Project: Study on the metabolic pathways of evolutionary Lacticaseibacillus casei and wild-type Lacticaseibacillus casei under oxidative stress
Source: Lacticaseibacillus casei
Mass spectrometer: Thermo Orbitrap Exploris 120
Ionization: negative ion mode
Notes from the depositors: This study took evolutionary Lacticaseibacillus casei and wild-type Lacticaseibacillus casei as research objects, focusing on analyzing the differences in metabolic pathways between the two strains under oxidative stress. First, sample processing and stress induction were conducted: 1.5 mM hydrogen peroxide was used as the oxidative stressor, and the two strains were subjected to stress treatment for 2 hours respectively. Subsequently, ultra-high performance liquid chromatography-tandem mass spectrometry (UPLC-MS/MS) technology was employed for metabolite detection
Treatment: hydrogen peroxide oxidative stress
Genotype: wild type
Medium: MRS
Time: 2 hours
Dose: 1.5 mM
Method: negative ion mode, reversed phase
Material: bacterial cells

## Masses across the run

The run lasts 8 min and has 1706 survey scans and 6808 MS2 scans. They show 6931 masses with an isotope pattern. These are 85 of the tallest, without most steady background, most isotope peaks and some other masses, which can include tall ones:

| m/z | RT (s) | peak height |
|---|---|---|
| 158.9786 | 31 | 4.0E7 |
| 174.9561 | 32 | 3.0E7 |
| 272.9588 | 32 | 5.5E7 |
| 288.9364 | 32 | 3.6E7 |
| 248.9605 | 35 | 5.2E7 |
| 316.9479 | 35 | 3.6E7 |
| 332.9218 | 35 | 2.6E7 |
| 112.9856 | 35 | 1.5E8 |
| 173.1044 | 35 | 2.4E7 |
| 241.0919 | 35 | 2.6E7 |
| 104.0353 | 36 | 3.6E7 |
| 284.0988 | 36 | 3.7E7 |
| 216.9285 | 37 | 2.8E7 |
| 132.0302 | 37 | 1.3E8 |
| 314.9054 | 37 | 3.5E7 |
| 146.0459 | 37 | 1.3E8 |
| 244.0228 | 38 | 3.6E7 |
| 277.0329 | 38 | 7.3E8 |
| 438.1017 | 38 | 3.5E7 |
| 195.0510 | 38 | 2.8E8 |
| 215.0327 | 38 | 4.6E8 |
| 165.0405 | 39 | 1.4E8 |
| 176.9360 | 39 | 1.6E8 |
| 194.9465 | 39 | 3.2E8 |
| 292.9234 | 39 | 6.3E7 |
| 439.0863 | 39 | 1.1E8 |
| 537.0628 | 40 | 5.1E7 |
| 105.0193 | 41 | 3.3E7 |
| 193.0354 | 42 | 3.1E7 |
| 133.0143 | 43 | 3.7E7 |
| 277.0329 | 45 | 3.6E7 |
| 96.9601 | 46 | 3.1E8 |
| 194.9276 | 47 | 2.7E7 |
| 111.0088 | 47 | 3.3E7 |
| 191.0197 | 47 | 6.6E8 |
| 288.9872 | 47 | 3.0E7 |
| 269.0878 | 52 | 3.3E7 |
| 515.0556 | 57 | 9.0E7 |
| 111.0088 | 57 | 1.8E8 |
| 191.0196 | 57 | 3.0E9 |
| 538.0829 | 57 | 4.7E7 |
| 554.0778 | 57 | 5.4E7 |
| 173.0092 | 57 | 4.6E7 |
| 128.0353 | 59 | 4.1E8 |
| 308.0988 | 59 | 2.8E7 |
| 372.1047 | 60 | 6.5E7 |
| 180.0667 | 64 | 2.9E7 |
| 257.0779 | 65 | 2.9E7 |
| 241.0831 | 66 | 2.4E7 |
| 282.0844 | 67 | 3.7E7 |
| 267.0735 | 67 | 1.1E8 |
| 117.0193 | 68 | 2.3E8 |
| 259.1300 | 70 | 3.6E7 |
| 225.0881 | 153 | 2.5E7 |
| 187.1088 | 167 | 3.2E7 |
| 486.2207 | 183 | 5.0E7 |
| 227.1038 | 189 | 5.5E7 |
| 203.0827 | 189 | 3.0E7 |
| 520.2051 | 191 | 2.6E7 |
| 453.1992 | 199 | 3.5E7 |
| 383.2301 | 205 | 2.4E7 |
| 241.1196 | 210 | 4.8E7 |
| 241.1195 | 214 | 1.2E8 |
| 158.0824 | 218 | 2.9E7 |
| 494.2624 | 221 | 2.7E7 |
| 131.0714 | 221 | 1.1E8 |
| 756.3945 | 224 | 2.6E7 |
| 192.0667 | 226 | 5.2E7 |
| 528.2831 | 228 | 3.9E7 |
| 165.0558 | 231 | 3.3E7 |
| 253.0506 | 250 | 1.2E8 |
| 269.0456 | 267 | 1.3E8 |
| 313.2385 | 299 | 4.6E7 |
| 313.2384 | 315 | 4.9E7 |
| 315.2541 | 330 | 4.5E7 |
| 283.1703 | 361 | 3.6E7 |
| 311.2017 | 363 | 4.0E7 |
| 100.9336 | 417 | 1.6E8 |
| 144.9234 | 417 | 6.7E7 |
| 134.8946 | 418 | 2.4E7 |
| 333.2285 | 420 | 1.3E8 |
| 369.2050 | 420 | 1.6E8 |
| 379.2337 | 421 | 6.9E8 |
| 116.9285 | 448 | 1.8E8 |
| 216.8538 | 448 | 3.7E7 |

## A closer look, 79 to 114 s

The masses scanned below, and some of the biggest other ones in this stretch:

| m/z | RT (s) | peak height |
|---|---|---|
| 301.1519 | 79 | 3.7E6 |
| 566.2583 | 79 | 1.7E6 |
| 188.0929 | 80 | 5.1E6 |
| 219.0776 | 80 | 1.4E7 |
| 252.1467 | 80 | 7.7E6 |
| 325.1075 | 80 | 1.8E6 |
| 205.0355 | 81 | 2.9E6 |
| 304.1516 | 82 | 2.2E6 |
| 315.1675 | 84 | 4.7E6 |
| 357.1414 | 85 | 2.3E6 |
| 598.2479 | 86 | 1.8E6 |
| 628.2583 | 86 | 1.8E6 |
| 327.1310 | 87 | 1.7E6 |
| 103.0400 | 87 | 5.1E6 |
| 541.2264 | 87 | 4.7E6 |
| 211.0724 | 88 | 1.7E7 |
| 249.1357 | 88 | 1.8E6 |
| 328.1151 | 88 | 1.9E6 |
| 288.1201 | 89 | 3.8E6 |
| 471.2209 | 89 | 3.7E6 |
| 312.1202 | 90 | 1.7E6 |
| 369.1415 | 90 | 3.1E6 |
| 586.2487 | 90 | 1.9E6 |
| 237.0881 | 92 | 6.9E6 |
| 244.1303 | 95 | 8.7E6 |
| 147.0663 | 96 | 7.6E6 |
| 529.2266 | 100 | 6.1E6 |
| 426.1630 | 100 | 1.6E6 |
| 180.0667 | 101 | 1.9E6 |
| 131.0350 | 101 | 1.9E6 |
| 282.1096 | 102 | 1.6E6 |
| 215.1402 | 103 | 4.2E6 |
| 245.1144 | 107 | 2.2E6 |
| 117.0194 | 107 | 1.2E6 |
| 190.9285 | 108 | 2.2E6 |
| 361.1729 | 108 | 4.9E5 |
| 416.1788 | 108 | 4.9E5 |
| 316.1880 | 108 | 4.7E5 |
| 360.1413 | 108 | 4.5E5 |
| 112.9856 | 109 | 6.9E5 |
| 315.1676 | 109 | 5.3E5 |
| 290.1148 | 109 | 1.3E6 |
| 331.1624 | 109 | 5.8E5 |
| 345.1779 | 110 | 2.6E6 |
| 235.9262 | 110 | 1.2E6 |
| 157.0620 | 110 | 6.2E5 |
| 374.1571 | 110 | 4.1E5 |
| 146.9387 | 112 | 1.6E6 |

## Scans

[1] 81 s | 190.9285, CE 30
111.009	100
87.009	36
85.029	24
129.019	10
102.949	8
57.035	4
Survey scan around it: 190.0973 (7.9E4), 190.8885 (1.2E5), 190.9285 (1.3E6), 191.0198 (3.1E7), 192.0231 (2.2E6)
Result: No annotation. The spectrum may be mixed.

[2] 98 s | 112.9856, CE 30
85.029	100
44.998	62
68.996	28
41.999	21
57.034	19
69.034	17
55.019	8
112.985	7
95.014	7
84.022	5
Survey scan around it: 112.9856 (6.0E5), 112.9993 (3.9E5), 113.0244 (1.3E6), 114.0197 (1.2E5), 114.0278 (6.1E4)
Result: The ion is C2F3O2-. Much of the strong signal is not assigned to this ion. The spectrum may be mixed.

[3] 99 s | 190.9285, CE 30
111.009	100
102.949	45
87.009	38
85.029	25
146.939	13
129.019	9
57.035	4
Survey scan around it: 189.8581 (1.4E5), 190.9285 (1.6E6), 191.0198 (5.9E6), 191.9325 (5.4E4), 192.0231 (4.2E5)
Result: Reads as inorganic or metal-containing ion. (p = 0.80) The spectrum may be mixed.

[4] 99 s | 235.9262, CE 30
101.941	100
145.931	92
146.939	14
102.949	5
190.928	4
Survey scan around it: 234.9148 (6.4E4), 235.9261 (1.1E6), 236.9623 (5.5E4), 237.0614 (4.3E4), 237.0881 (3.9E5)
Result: Reads as inorganic or metal-containing ion. (p = 0.80)

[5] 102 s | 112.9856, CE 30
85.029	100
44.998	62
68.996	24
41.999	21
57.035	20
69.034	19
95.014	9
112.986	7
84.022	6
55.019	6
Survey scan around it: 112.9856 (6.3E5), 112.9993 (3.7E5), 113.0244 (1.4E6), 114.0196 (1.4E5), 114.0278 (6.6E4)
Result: The ion is C2F3O2-. Much of the strong signal is not assigned to this ion. The spectrum may be mixed.

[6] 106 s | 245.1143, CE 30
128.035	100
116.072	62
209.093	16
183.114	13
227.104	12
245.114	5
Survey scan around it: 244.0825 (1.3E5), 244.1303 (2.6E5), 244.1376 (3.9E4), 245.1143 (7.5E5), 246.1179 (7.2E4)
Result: The ion is C10H17N2O5-. (p = 1.00). Likely class: Carboxylic acids and derivatives.
Fragment ions:
245.114 = C10H17N2O5- precursor
227.104 = C10H15N2O4-
209.093 = C10H13N2O3-
183.114 = C9H15N2O2-
128.035 = C5H6NO3-
116.072 = C5H10NO2-

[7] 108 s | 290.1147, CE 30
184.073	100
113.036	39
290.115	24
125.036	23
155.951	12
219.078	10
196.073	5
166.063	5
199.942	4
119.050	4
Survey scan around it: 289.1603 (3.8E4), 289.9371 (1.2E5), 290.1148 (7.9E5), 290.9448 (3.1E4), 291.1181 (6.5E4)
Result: Ion C14H16N3O4-, likely [M-H]- of C14H17N3O4; structure open. (p = 0.99). Likely class: Carboxylic acids and derivatives.
Possible structures for C14H17N3O4 [M-H]- (probability):
0.20 NC(=O)CCC1NC(=O)C(Cc2ccc(O)cc2)NC1=O (in silico)
0.80 not listed
Fragment ions:
290.115 = C14H16N3O4- precursor
219.078 = C11H11N2O3-
196.073 = C8H10N3O3-
184.073 = C7H10N3O3-
166.063 = C7H8N3O2-
125.036 = C5H5N2O2-
119.050 = C8H7O-
113.036 = C4H5N2O2-

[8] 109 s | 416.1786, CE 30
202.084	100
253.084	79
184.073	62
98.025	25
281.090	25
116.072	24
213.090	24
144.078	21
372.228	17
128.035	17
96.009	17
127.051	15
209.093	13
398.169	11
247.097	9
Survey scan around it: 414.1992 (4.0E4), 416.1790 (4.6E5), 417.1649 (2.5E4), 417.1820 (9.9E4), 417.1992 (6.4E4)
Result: The ion is C16H26N5O8-. (p = 0.99).
Fragment ions:
398.169 = C16H24N5O7-
281.090 = C11H13N4O5-
253.084 = C11H13N2O5-
209.093 = C10H13N2O3-
202.084 = C7H12N3O4-
184.073 = C7H10N3O3-
144.078 = C5H10N3O2-
128.035 = C5H6NO3-
127.051 = C5H7N2O2-
116.072 = C5H10NO2-
98.025 = C4H4NO2-
96.009 = C4H2NO2-

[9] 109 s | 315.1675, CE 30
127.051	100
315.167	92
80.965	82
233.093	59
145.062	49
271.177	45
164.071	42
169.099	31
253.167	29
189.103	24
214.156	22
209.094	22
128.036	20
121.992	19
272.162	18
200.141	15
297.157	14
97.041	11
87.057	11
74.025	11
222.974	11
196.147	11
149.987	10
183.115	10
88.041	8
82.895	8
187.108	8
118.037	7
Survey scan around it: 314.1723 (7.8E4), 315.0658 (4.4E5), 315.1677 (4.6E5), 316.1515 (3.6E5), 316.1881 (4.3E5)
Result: The ion is C13H23N4O5-. Possibly formed in the source. (p = 1.00).
Fragment ions:
315.167 = C13H23N4O5- precursor
297.157 = C13H21N4O4-
272.162 = C12H22N3O4-
271.177 = C12H23N4O3-
253.167 = C12H21N4O2-
233.093 = C12H13N2O3-
214.156 = C10H20N3O2-
209.094 = C10H13N2O3-
200.141 = C9H18N3O2-
189.103 = C11H13N2O-
187.108 = C8H15N2O3-
169.099 = C8H13N2O2-
164.071 = C9H10NO2-
145.062 = C5H9N2O3-
128.036 = C5H6NO3-
127.051 = C5H7N2O2-
97.041 = C4H5N2O-
88.041 = C3H6NO2-
87.057 = C3H7N2O-
74.025 = C2H4NO2-

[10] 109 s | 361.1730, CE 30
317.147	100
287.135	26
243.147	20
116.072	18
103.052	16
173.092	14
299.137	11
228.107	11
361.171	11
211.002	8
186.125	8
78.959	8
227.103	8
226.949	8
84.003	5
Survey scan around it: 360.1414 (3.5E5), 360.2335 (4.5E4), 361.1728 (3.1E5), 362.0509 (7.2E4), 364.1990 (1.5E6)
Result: The ion is C14H25N4O7-. (p = 1.00). Likely class: Polypeptides.
Fragment ions:
361.171 = C14H25N4O7- precursor
317.147 = C12H21N4O6-
299.137 = C12H19N4O5-
287.135 = C11H19N4O5-
243.147 = C10H19N4O3-
227.103 = C10H15N2O4-
186.125 = C8H16N3O2-
173.092 = C7H13N2O3-
116.072 = C5H10NO2-
103.052 = C3H7N2O2-

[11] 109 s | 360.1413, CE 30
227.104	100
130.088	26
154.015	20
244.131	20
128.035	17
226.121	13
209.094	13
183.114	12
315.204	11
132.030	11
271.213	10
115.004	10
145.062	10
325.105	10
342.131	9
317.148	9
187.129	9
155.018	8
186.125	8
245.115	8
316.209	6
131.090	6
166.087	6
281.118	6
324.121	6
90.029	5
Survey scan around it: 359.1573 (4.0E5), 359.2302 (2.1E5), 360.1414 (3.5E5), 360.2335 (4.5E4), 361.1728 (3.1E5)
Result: Ion C14H22N3O8-, likely [M-H]- of C14H23N3O8; structure open. (p = 0.99).
Fragment ions:
342.131 = C14H20N3O7-
325.105 = C14H17N2O7-
324.121 = C14H18N3O6-
245.115 = C10H17N2O5-
244.131 = C10H18N3O4-
227.104 = C10H15N2O4-
186.125 = C8H16N3O2-
183.114 = C9H15N2O2-
166.087 = C9H12NO2-
154.015 = C6H4NO4-
145.062 = C5H9N2O3-
132.030 = C4H6NO4-
130.088 = C6H12NO2-
128.035 = C5H6NO3-
115.004 = C4H3O4-

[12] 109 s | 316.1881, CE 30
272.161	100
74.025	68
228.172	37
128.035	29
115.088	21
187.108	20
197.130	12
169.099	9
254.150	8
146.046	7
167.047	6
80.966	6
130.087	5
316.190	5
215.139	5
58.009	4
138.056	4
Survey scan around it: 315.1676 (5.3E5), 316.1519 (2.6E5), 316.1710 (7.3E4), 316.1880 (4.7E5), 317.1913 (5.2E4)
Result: Ion C14H26N3O5-, likely [M-H]- of C14H27N3O5; structure open. (p = 0.99).
Possible structures for C14H27N3O5 [M-H]- (probability):
0.11 Val-Val-Thr, CC(C)C(N)C(=O)NC(C(=O)NC(C(=O)O)C(C)O)C(C)C
0.89 not listed
Fragment ions:
316.190 = C14H26N3O5- precursor
272.161 = C12H22N3O4-
228.172 = C11H22N3O2-
197.130 = C10H17N2O2-
187.108 = C8H15N2O3-
169.099 = C8H13N2O2-
167.047 = C7H7N2O3-
146.046 = C5H8NO4-
138.056 = C7H8NO2-
130.087 = C6H12NO2-
128.035 = C5H6NO3-
115.088 = C5H11N2O-
74.025 = C2H4NO2-

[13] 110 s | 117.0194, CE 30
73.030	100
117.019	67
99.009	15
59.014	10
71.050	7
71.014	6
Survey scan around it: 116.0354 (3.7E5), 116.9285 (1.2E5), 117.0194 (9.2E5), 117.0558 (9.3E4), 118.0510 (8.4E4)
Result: The ion is C4H5O4-. (p = 1.00).
Fragment ions:
117.019 = C4H5O4- precursor
99.009 = C4H3O3-
73.030 = C3H5O2-
71.014 = C3H3O2-
59.014 = C2H3O2-

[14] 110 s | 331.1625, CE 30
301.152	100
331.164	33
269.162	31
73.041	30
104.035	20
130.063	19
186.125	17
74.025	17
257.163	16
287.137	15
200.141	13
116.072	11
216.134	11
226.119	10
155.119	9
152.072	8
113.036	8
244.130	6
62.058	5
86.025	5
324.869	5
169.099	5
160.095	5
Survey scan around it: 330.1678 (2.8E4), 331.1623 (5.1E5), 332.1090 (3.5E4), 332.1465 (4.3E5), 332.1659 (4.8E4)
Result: Ion C13H23N4O6-, likely [M-H]- of C13H24N4O6; structure open. (p = 0.98). Likely class: Polypeptides.
Fragment ions:
331.164 = C13H23N4O6- precursor
301.152 = C12H21N4O5-
287.137 = C11H19N4O5-
269.162 = C12H21N4O3-
244.130 = C10H18N3O4-
226.119 = C10H16N3O3-
216.134 = C9H18N3O3-
200.141 = C9H18N3O2-
186.125 = C8H16N3O2-
155.119 = C8H15N2O-
152.072 = C8H10NO2-
130.063 = C4H8N3O2-
116.072 = C5H10NO2-
113.036 = C4H5N2O2-
104.035 = C3H6NO3-
86.025 = C3H4NO2-
74.025 = C2H4NO2-
73.041 = C2H5N2O-

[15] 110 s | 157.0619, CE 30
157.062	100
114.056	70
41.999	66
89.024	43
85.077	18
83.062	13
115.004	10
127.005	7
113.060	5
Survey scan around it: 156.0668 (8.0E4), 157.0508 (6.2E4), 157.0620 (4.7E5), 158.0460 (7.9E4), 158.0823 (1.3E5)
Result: The ion is C6H9N2O3-. (p = 1.00). Likely class: Carboxylic acids and derivatives.
Fragment ions:
157.062 = C6H9N2O3- precursor
114.056 = C5H8NO2-
89.024 = C3H5O3-
85.077 = C4H9N2-
83.062 = C4H7N2-
41.999 = CNO-

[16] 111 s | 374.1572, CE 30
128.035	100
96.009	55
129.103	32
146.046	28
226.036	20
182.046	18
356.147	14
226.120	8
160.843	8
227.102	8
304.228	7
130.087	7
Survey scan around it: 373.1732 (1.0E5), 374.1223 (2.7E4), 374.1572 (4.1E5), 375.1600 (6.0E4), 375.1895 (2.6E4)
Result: The ion is C15H24N3O8-. (p = 1.00).
Fragment ions:
356.147 = C15H22N3O7-
226.120 = C10H16N3O3-
226.036 = C9H8NO6-
182.046 = C8H8NO4-
146.046 = C5H8NO4-
130.087 = C6H12NO2-
129.103 = C6H13N2O-
128.035 = C5H6NO3-
96.009 = C4H2NO2-

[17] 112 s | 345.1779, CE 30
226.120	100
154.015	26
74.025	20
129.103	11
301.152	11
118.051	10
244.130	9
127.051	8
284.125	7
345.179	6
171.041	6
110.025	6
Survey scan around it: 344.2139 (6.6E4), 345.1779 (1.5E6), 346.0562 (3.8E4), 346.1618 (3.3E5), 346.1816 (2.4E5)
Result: Ion C14H25N4O6-, likely [M-H]- of C14H26N4O6; structure open. (p = 1.00).
Possible structures for C14H26N4O6 [M-H]- (probability):
0.09 Leu-Asn-Thr, CC(C)CC(N)C(=O)NC(CC(N)=O)C(=O)NC(C(=O)O)C(C)O
0.05 Ile-Asn-Thr, CCC(C)C(N)C(=O)NC(CC(N)=O)C(=O)NC(C(=O)O)C(C)O
0.86 not listed
Fragment ions:
345.179 = C14H25N4O6- precursor
301.152 = C12H21N4O5-
284.125 = C12H18N3O5-
244.130 = C10H18N3O4-
226.120 = C10H16N3O3-
171.041 = C6H7N2O4-
154.015 = C6H4NO4-
129.103 = C6H13N2O-
127.051 = C5H7N2O2-
118.051 = C4H8NO3-
110.025 = C5H4NO2-
74.025 = C2H4NO2-

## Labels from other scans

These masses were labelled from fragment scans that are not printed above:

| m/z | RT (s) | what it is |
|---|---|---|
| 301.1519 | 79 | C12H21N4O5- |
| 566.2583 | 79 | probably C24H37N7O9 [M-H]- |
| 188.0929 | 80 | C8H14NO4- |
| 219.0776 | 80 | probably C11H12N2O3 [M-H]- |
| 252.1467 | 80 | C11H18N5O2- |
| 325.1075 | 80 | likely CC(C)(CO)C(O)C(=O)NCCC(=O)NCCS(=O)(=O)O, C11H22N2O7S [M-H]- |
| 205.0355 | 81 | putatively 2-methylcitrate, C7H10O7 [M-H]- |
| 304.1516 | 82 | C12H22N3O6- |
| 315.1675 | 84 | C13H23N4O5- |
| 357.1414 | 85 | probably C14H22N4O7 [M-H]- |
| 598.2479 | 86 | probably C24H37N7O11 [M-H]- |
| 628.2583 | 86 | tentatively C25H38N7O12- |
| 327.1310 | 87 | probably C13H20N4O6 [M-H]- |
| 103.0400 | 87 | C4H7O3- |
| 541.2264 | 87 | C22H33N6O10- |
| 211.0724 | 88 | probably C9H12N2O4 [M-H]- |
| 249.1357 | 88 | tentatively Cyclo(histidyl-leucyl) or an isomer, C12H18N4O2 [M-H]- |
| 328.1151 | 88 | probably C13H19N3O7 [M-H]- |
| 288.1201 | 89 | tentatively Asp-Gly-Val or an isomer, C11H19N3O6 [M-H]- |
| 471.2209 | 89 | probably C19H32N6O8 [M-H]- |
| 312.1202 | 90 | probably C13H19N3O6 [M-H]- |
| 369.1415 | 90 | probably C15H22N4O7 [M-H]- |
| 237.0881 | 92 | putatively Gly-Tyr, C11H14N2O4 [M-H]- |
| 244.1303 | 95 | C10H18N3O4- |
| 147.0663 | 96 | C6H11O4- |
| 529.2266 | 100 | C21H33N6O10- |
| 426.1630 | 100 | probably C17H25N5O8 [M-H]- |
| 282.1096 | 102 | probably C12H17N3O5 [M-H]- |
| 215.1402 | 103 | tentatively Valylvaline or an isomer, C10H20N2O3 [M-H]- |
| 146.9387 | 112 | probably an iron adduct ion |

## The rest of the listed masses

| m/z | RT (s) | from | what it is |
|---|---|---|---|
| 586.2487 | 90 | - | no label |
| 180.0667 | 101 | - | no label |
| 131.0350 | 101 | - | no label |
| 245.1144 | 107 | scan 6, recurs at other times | C10H17N2O5- (perhaps background, or a peak's tail) |
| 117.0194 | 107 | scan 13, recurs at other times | C4H5O4- (perhaps background, or a peak's tail) |
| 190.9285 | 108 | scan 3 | probably an inorganic or metal-containing ion |
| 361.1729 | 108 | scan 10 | C14H25N4O7- |
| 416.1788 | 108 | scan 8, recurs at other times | C16H26N5O8- (perhaps background, or a peak's tail) |
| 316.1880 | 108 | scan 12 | probably C14H27N3O5 [M-H]- |
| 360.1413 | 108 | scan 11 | probably C14H23N3O8 [M-H]- |
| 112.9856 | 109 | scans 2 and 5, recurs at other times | probably C2F3O2- (the spectrum may be mixed) (perhaps background, or a peak's tail) |
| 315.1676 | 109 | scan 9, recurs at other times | C13H23N4O5- (perhaps background, or a peak's tail) |
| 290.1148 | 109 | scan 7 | probably C14H17N3O4 [M-H]- |
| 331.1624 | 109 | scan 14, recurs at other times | probably C13H24N4O6 [M-H]- (perhaps background, or a peak's tail) |
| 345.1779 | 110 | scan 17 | probably C14H26N4O6 [M-H]- |
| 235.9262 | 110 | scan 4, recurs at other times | probably an inorganic or metal-containing ion (perhaps background, or a peak's tail) |
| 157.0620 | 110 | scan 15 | C6H9N2O3- |
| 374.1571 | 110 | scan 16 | C15H24N3O8- |